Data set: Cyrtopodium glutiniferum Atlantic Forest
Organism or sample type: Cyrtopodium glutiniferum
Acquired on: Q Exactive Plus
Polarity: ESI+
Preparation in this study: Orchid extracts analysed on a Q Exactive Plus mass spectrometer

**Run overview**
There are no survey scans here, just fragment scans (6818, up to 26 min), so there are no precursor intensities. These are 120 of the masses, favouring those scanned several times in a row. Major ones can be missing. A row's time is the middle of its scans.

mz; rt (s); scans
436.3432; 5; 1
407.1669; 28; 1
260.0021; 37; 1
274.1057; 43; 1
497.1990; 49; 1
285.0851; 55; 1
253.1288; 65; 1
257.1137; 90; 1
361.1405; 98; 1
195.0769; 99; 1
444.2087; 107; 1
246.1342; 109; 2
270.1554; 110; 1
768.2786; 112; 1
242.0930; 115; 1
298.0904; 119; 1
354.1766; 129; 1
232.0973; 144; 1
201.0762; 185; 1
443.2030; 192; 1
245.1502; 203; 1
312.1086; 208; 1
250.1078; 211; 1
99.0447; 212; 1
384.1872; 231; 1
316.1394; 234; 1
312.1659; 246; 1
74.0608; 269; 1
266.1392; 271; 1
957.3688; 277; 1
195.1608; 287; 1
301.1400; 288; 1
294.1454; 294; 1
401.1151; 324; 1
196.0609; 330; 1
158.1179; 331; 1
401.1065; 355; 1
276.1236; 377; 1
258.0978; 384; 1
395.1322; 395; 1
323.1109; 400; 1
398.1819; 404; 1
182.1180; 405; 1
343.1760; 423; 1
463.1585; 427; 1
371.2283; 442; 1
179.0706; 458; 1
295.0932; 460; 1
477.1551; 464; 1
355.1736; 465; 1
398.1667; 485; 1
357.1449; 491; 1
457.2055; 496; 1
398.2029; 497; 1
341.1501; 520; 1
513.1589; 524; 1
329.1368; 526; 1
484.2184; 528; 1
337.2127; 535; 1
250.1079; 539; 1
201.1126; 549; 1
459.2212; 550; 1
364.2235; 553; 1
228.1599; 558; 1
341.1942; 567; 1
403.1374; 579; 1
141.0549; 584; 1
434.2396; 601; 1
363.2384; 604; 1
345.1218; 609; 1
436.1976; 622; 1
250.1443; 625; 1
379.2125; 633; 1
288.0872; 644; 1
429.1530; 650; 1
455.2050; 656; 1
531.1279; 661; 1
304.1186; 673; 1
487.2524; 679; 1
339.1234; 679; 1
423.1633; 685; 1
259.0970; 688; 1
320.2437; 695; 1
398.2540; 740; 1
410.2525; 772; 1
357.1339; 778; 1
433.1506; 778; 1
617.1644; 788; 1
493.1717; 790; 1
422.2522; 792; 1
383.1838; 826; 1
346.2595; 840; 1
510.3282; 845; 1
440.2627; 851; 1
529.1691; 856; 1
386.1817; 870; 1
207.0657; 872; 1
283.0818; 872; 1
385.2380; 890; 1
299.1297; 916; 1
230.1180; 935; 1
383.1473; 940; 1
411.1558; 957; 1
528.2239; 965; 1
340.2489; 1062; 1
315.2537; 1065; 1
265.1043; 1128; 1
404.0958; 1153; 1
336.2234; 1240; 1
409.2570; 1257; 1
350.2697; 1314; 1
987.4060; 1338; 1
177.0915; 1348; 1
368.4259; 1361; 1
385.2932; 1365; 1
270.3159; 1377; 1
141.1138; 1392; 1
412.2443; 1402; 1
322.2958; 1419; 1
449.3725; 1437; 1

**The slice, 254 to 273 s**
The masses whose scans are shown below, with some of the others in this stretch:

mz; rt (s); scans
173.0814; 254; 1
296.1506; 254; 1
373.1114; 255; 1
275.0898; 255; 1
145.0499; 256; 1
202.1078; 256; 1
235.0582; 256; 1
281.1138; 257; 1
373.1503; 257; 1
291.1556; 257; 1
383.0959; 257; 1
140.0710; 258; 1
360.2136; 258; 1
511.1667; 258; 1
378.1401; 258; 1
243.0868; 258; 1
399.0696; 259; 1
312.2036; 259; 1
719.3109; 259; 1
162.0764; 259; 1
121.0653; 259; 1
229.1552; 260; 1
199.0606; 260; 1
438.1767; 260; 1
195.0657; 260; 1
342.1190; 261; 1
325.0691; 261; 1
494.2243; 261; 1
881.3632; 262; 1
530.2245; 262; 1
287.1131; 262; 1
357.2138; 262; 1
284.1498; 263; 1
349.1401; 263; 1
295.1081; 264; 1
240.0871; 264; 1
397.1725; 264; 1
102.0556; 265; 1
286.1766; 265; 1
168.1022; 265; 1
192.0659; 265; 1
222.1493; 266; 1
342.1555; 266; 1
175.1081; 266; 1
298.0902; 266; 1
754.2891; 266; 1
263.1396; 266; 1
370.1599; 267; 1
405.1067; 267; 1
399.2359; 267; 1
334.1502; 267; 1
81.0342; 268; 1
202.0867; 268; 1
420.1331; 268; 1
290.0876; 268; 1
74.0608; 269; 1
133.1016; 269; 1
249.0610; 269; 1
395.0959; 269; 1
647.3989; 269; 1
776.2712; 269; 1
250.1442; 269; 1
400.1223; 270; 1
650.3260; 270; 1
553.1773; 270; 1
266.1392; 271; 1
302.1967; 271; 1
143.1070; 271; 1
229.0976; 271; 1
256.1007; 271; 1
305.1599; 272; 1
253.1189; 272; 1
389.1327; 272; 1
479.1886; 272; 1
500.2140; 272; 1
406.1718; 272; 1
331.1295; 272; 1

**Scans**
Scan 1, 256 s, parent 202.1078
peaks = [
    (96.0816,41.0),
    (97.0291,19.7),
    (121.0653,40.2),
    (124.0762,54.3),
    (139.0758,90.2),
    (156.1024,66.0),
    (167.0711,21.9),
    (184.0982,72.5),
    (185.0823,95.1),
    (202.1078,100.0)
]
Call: Fragments: 185.0823 C9H13O4+, 184.0982 C9H14NO3+, 139.0758 C8H11O2+. Composition C9H16NO4+; not identified further.

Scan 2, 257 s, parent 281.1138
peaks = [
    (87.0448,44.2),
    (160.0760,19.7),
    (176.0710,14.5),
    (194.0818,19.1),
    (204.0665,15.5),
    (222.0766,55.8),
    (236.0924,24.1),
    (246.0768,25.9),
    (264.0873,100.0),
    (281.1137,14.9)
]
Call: Fragment formulas: 264.0873 C13H14NO5+, 246.0768 C13H12NO4+, 236.0924 C12H14NO4+, 222.0766 C11H12NO4+, 160.0760 C10H10NO+, 87.0448 C4H7O2+. C13H17N2O5+; most likely C13H16N2O5 as [M+H]+. No structure assigned.

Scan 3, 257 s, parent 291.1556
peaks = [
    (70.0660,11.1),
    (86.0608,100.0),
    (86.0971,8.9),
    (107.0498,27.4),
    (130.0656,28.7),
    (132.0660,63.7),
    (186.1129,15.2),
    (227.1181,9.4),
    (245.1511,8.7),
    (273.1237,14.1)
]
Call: Fragment formulas: 132.0660 C5H10NO3+, 86.0608 C4H8NO+. C12H23N2O6+; most likely C12H22N2O6 as [M+H]+. No structure assigned. Class: Carboxylic acids and derivatives.

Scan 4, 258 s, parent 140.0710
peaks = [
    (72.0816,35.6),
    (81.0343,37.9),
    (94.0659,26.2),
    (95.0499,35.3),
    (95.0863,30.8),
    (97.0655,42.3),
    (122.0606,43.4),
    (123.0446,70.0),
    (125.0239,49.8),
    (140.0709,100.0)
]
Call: Assigned product ions: 123.0446 C7H7O2+, 122.0606 C7H8NO+, 97.0655 C6H9O+, 81.0343 C5H5O+. Composition C7H10NO2+; not identified further.

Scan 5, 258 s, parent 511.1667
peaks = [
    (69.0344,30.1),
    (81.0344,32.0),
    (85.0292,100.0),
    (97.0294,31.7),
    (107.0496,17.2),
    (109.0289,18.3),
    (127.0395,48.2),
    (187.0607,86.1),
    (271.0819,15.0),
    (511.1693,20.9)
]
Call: Peaks explained: 187.0607 C8H11O5+, 127.0395 C6H7O3+, 85.0292 C4H5O2+, 81.0344 C5H5O+. Composition C20H31O15+; not identified further.

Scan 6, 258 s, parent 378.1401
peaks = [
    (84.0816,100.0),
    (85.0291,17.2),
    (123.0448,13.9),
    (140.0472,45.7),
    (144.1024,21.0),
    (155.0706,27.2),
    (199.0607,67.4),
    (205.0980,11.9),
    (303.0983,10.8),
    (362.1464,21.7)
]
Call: Fragment formulas: 199.0607 C9H11O5+, 155.0706 C8H11O3+, 85.0291 C4H5O2+. Composition C15H24NO10+; not identified further. Class: Tannins.

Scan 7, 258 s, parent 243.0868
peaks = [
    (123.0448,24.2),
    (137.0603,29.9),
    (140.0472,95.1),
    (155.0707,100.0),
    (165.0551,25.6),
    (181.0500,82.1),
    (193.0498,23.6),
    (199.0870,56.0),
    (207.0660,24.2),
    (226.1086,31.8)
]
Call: Assigned ions: 207.0660 C11H11O4+, 181.0500 C9H9O4+, 165.0551 C9H9O3+, 155.0707 C8H11O3+, 137.0603 C8H9O2+, 123.0448 C7H7O2+. Level 4: C11H14O6 | [M+H]+.

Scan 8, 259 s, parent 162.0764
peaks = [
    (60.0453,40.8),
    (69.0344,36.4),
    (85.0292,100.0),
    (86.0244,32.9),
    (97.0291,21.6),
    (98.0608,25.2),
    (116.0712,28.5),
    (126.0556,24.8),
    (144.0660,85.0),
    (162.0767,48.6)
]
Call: Fragment formulas: 144.0660 C6H10NO3+, 85.0292 C4H5O2+, 60.0453 C2H6NO+. Composition C6H12NO4+; not identified further.
Possible structures (probability): 2-amino-3,4,5,6-tetrahydroxyhexanal, NC(C=O)C(O)C(O)C(O)CO as [M+H-H2O]+ (0.11); Glucosamine, NC1C(O)OC(CO)C(O)C1O as [M+H-H2O]+ (0.05); 3-amino-2,3-dideoxy-scyllo-inosose, NC1CC(=O)C(O)C(O)C1O as [M+H]+ (0.03); other (0.81)

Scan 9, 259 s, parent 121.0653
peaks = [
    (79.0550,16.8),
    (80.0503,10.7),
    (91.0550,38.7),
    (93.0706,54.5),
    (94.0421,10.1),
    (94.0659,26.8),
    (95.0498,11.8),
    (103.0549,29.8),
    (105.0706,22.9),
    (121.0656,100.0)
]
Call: Composition C8H9O+; not identified further.

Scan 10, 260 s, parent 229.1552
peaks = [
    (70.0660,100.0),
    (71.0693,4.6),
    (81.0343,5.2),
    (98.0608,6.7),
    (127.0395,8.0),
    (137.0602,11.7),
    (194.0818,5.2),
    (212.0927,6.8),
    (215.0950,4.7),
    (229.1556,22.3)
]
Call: Fragment formulas: 137.0602 C8H9O2+, 127.0395 C6H7O3+, 98.0608 C5H8NO+, 81.0343 C5H5O+, 70.0660 C4H8N+. C11H21N2O3+; most likely C11H20N2O3 as [M+H]+. No structure assigned. Class: Carboxylic acids and derivatives.

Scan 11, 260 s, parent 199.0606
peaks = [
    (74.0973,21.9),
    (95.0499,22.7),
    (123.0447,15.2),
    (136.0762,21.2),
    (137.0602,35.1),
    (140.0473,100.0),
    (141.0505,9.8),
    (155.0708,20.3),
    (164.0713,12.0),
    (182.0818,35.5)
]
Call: Assigned ions: 155.0708 C8H11O3+, 137.0602 C8H9O2+, 95.0499 C6H7O+. C9H11O5+; most likely C9H10O5 as [M+H]+. No structure assigned. Class: Benzene and substituted derivatives.
Possible structures for C9H10O5 [M+H]+ (probability): Syringic acid, COc1cc(C(=O)O)cc(OC)c1O (0.14); 3-Hydroxy-4,5-dimethoxybenzoic acid, COc1cc(C(=O)O)cc(O)c1OC (0.08); other (0.78)

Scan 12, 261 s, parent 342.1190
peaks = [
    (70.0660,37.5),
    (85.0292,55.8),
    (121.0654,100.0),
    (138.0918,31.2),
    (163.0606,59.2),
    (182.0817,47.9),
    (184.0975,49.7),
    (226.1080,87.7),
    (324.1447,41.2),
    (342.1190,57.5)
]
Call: Fragment formulas: 226.1080 C11H16NO4+, 163.0606 C6H11O5+, 121.0654 C8H9O+. C15H20NO8+; most likely C15H19NO8 as [M+H]+. No structure assigned.

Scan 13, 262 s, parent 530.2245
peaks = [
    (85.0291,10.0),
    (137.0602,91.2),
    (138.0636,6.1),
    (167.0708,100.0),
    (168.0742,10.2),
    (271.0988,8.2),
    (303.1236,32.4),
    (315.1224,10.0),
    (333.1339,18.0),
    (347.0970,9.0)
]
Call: Fragments: 303.1236 C17H19O5+, 271.0988 C16H15O4+, 167.0708 C9H11O3+, 137.0602 C8H9O2+, 85.0291 C4H5O2+. C24H36NO12+; most likely C24H32O12 as [M+NH4]+. No structure assigned.

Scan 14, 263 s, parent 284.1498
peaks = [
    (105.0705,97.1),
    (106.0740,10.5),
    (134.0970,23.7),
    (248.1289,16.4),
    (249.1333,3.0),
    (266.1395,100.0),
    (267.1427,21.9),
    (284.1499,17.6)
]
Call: Peaks explained: 266.1395 C14H20NO4+, 105.0705 C8H9+. C14H22NO5+; most likely C14H21NO5 as [M+H]+. No structure assigned.
Possible structures for C14H21NO5 [M+H]+ (probability): 3,4,5,6-tetrahydroxy-2-(2-phenylethylamino)hexanal, O=CC(NCCc1ccccc1)C(O)C(O)C(O)CO (0.14); OCC1OC(O)(CNCCc2ccccc2)C(O)C1O (in silico) (0.05); OC1COC(O)(CNCCc2ccccc2)C(O)C1O (in silico) (0.05); OCC1(O)OC(CNCCc2ccccc2)C(O)C1O (0.03); other (0.73)

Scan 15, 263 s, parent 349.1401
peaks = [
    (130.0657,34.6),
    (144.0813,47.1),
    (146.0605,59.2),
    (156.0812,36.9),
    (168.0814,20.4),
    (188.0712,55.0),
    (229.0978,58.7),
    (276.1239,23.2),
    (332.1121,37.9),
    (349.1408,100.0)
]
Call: Fragments: 229.0978 C13H13N2O2+, 188.0712 C11H10NO2+, 146.0605 C9H8NO+, 144.0813 C10H10N+. C17H21N2O6+; most likely C17H20N2O6 as [M+H]+. No structure assigned.

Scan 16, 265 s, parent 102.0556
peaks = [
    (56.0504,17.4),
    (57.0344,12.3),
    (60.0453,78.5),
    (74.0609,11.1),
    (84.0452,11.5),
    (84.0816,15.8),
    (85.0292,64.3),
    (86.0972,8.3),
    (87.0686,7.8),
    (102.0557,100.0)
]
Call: Composition C4H8NO2+; not identified further.

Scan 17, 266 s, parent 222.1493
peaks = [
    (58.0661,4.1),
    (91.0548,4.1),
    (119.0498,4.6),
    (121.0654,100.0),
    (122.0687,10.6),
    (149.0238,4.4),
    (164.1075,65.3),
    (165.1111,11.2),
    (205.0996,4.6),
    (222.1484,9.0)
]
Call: Fragments: 164.1075 C10H14NO+, 121.0654 C8H9O+, 119.0498 C8H7O+. Composition C13H20NO2+; not identified further. Class: Phenols.

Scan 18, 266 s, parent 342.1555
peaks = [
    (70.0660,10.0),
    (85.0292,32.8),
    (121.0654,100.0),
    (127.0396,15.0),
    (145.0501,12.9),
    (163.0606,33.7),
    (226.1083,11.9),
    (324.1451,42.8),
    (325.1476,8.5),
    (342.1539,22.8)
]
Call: Fragment formulas: 324.1451 C16H22NO6+, 121.0654 C8H9O+. Composition C16H24NO7+; not identified further.
Possible structures for C16H23NO7 [M+H]+ (probability): CC(=O)NCCc1ccc(OC2OC(CO)C(O)C(O)C2O)cc1 (0.07); O=C(CC1OC(CO)C(O)C(O)C1O)NCCc1ccc(O)cc1 (in silico) (0.06); other (0.87)

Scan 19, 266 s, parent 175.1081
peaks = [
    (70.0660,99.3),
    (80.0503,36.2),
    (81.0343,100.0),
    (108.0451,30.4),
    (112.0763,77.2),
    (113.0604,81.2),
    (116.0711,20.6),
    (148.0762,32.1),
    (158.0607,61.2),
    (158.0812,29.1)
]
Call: Composition C7H15N2O3+; not identified further.

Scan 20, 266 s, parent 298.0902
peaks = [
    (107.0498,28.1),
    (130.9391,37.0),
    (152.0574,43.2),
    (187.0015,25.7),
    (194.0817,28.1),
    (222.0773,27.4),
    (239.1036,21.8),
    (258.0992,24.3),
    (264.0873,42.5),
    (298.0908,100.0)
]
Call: C11H17NNaO7+; most likely C11H17NO7 as [M+Na]+. No structure assigned. Class: Carboxylic acids and derivatives. This ion alone may not settle the call.

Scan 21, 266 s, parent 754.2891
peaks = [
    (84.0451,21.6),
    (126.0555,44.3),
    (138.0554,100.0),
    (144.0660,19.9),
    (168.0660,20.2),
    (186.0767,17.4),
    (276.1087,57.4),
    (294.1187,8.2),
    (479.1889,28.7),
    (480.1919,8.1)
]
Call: Fragment formulas: 276.1087 C11H18NO7+, 138.0554 C7H8NO2+. Tentatively CC(=O)NC1C(OC2C(CO)OC(O)C(NC(C)=O)C2OC(C)C(=O)O)OC(CO)C(OC2OC(CO)C(O)C(OC(C)C(=O)O)C2NC(C)=O)C1O or a related isomer (C30H49N3O20, [M+H-H2O]+). Class: Organooxygen compounds.
Possible structures for C30H49N3O20 [M+H-H2O]+ (probability): CC(=O)NC1C(OC2C(CO)OC(O)C(NC(C)=O)C2OC(C)C(=O)O)OC(CO)C(OC2OC(CO)C(O)C(OC(C)C(=O)O)C2NC(C)=O)C1O (0.17); other (0.83)

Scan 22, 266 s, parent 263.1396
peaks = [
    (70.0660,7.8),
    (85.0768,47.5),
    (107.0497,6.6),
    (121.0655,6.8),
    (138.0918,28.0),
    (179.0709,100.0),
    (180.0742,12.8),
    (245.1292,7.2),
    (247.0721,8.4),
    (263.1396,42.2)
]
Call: Fragment formulas: 179.0709 C10H11O3+, 138.0918 C8H12NO+, 85.0768 C4H9N2+. Best ion formula, uncertain: C14H19N2O3+.

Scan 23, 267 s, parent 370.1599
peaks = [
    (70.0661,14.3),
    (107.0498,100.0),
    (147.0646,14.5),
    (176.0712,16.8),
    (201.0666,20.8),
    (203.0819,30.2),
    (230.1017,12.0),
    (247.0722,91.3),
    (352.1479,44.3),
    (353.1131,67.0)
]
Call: Low-mass fragments fit 107.0498 C7H7O+. No confident formula. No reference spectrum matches.

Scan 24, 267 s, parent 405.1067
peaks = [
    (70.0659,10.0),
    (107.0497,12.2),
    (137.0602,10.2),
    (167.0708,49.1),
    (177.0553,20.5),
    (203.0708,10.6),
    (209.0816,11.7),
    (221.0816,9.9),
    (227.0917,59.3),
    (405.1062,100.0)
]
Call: Low-mass fragments fit 107.0497 C7H7O+, 70.0659 C4H8N+. Commonly read as 70.0659 (proline immonium), though other structures fit. No confident formula. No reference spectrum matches.

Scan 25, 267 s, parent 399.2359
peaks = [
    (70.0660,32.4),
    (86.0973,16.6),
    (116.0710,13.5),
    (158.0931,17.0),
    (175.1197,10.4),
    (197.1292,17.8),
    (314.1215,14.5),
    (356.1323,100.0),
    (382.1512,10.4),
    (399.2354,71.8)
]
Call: Composition C17H31N6O5+; not identified further.

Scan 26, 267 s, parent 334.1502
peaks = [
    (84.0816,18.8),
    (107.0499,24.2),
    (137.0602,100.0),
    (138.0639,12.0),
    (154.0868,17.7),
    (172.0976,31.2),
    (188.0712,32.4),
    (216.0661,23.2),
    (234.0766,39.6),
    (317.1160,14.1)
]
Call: Losses from the precursor: C6H10O5 to 172.0976, C6H12O6 to 154.0868. Peaks explained: 234.0766 C12H12NO4+, 188.0712 C11H10NO2+, 137.0602 C8H9O2+. C14H24NO8+; most likely C14H23NO8 as [M+H]+. No structure assigned.

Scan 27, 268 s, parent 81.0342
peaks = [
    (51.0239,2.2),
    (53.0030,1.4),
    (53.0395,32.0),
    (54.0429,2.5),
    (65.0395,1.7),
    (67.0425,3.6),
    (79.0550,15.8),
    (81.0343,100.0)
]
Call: Losses from the precursor: CO to 53.0395. No confident formula. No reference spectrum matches.

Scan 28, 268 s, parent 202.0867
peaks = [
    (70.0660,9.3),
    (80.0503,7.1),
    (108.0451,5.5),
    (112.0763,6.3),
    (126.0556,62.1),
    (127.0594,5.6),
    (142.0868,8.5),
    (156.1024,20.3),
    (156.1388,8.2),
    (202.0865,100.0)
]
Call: Fragment formulas: 126.0556 C6H8NO2+, 70.0660 C4H8N+. C12H12NO2+; most likely C12H11NO2 as [M+H]+. No structure assigned.

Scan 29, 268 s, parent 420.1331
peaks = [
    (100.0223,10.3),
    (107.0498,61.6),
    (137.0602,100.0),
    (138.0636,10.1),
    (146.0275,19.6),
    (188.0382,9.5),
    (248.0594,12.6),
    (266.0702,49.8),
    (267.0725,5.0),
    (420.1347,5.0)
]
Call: Fragment formulas: 266.0702 C9H16NO6S+, 248.0594 C9H14NO5S+, 146.0275 C5H8NO2S+, 137.0602 C8H9O2+, 107.0498 C7H7O+, 100.0223 C4H6NS+. C17H26NO9S+; most likely C17H25NO9S as [M+H]+. No structure assigned.

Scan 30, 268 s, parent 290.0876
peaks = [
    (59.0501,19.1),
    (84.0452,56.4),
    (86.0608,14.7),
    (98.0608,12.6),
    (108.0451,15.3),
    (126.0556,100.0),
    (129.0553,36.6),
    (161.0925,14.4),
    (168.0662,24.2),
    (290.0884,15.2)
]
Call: Assigned product ions: 129.0553 C6H9O3+, 126.0556 C6H8NO2+, 84.0452 C4H6NO+. Best ion formula, uncertain: C11H16NO8+.
Possible structures for C11H17NO9 [M+H-H2O]+ (probability): CC(=O)N(C(=O)CC(=O)O)C1C(O)OC(CO)C(O)C1O (0.16); CC(=O)NC1C(O)OC(COC(=O)CC(=O)O)C(O)C1O (in silico) (0.09); other (0.75)

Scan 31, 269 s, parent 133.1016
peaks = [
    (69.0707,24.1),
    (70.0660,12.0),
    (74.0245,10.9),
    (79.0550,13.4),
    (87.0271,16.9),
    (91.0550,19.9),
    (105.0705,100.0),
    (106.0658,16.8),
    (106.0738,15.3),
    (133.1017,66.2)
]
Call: Losses from the precursor: C2H4 to 105.0705, C3H6 to 91.0550. Low-mass fragments fit 105.0705 C8H9+, 91.0550 C7H7+, 79.0550 C6H7+, 69.0707 C5H9+. Commonly read as 91.0550 (benzyl or tropylium), though other structures fit. No confident formula. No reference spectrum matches.

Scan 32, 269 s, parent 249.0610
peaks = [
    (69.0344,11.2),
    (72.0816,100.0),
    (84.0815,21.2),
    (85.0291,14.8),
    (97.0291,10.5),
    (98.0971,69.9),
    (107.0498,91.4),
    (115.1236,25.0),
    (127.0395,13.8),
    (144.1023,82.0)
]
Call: Low-mass fragments fit 127.0395 C6H7O3+, 97.0291 C5H5O2+, 85.0291 C4H5O2+. No confident formula. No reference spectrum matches.

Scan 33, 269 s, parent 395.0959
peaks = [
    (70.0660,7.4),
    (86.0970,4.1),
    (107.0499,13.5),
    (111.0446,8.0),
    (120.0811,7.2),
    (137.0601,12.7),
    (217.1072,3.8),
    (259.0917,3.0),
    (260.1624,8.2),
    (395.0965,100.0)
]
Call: Low-mass fragments fit 120.0811 C8H10N+, 111.0446 C6H7O2+, 107.0499 C7H7O+, 86.0970 C5H12N+. Commonly read as 120.0811 (phenylalanine immonium), 86.0970 (leucine or isoleucine immonium), though other structures fit. No confident formula. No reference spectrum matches.

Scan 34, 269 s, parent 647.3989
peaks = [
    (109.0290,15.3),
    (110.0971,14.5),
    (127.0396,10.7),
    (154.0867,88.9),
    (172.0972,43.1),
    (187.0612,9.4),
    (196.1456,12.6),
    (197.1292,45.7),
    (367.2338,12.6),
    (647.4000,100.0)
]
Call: Low-mass fragments fit 154.0867 C8H12NO2+, 127.0396 C6H7O3+, 110.0971 C7H12N+, 109.0290 C6H5O2+. No confident formula. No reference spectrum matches.

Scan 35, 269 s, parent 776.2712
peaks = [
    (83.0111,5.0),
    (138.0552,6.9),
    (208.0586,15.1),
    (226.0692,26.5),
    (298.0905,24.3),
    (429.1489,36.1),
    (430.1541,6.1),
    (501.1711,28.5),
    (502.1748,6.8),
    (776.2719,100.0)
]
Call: Fragments: 501.1711 C19H30N2NaO12+, 208.0586 C8H11NNaO4+. Best ion formula, uncertain: C30H47N3NaO19+.
Possible structures for C30H47N3O19 [M+Na]+ (probability): CC(=O)NC1C(OC2C3COC(O3)C(NC(C)=O)C2OC(C)C(=O)O)OC(CO)C(OC2OC(CO)C(O)C(OC(C)C(=O)O)C2NC(C)=O)C1O (in silico) (0.15); other (0.85)

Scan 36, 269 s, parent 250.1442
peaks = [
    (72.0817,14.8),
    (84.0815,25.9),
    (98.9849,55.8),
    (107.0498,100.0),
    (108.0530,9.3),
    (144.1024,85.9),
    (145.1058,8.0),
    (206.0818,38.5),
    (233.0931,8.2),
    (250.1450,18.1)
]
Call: Composition C14H20NO3+; not identified further.

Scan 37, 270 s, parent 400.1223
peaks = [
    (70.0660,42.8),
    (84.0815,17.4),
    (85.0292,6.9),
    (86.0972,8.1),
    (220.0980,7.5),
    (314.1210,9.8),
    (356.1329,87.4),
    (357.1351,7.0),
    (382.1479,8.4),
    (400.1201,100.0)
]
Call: Losses from the precursor: CO2 to 356.1329. Low-mass fragments fit 86.0972 C5H12N+, 85.0292 C4H5O2+, 84.0815 C5H10N+. Commonly read as 84.0815 (lysine or pipecolate immonium), though other structures fit. No confident formula. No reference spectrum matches.

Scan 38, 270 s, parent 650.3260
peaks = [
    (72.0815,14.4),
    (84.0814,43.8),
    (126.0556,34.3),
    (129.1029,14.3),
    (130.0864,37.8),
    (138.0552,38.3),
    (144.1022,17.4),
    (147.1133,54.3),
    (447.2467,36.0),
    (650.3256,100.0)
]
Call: Losses from the precursor: C8H13NO5 to 447.2467. Assigned product ions: 147.1133 C6H15N2O2+, 138.0552 C7H8NO2+, 84.0814 C5H10N+. Best ion formula, uncertain: C27H48N5O13+.

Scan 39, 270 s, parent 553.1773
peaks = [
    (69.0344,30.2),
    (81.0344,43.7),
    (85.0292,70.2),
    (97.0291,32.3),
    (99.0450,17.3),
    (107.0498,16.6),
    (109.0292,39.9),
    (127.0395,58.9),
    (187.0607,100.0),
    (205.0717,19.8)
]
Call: Composition C22H33O16+; not identified further.

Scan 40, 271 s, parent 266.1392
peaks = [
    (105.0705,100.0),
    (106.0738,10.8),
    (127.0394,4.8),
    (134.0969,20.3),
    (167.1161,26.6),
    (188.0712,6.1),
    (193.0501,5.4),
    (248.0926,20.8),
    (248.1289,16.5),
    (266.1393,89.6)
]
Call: Peaks explained: 248.1289 C14H18NO3+, 188.0712 C11H10NO2+, 134.0969 C9H12N+, 105.0705 C8H9+. Composition C14H20NO4+; not identified further.

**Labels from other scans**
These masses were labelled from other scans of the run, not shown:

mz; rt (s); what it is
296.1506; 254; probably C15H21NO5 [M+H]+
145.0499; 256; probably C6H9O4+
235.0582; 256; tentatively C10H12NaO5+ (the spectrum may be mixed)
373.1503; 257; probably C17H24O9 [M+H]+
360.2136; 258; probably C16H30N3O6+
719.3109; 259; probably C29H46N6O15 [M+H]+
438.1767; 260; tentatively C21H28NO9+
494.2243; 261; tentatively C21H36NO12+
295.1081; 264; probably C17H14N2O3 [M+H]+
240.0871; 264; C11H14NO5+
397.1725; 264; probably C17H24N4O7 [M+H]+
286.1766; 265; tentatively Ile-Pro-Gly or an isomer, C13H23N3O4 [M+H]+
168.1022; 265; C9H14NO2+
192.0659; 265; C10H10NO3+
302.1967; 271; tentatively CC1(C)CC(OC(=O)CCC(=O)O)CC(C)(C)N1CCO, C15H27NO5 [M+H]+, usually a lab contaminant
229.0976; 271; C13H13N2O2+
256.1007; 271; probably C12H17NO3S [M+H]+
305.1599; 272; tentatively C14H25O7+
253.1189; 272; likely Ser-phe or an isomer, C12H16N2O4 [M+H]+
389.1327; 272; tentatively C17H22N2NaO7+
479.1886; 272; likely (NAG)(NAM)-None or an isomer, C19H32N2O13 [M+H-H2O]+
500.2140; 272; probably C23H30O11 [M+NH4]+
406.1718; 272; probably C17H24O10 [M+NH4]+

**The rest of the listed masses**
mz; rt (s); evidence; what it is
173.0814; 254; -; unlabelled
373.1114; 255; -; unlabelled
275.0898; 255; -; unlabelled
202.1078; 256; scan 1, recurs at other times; C9H16NO4+ (perhaps background, or a peak's tail)
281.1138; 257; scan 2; probably C13H16N2O5 [M+H]+
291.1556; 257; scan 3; probably C12H22N2O6 [M+H]+
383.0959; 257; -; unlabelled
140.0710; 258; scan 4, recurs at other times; C7H10NO2+ (perhaps background, or a peak's tail)
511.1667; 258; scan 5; C20H31O15+
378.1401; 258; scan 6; C15H24NO10+
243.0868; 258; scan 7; probably C11H14O6 [M+H]+
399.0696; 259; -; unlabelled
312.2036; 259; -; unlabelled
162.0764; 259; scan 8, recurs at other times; C6H12NO4+ (perhaps background, or a peak's tail)
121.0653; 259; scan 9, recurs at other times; C8H9O+ (perhaps background, or a peak's tail)
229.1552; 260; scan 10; probably C11H20N2O3 [M+H]+
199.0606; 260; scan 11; probably C9H10O5 [M+H]+
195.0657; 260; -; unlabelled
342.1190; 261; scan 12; probably C15H19NO8 [M+H]+
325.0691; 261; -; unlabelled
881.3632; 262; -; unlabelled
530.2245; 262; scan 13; probably C24H32O12 [M+NH4]+
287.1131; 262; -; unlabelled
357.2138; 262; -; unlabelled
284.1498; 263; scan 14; probably C14H21NO5 [M+H]+
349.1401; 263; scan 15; probably C17H20N2O6 [M+H]+
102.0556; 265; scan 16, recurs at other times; C4H8NO2+ (perhaps background, or a peak's tail)
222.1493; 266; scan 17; C13H20NO2+
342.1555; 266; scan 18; C16H24NO7+
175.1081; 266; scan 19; C7H15N2O3+
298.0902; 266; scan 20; probably C11H17NO7 [M+Na]+
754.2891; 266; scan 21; tentatively CC(=O)NC1C(OC2C(CO)OC(O)C(NC(C)=O)C2OC(C)C(=O)O)OC(CO)C(OC2OC(CO)C(O)C(OC(C)C(=O)O)C2NC(C)=O)C1O or an isomer, C30H49N3O20 [M+H-H2O]+
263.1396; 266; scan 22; tentatively C14H19N2O3+
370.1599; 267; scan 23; unlabelled
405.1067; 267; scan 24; unlabelled
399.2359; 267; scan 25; probably C17H31N6O5+
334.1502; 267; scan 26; probably C14H23NO8 [M+H]+
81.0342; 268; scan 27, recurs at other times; unlabelled (perhaps background, or a peak's tail)
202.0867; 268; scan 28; probably C12H11NO2 [M+H]+
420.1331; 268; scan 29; probably C17H25NO9S [M+H]+
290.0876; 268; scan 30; tentatively C11H16NO8+
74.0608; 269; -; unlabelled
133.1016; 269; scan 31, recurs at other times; unlabelled (perhaps background, or a peak's tail)
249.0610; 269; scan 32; unlabelled
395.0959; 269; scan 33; unlabelled
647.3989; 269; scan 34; unlabelled
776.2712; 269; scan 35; tentatively C30H47N3NaO19+
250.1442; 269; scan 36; C14H20NO3+
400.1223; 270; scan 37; unlabelled
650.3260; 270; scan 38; tentatively C27H48N5O13+
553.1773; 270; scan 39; C22H33O16+
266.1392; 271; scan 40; C14H20NO4+
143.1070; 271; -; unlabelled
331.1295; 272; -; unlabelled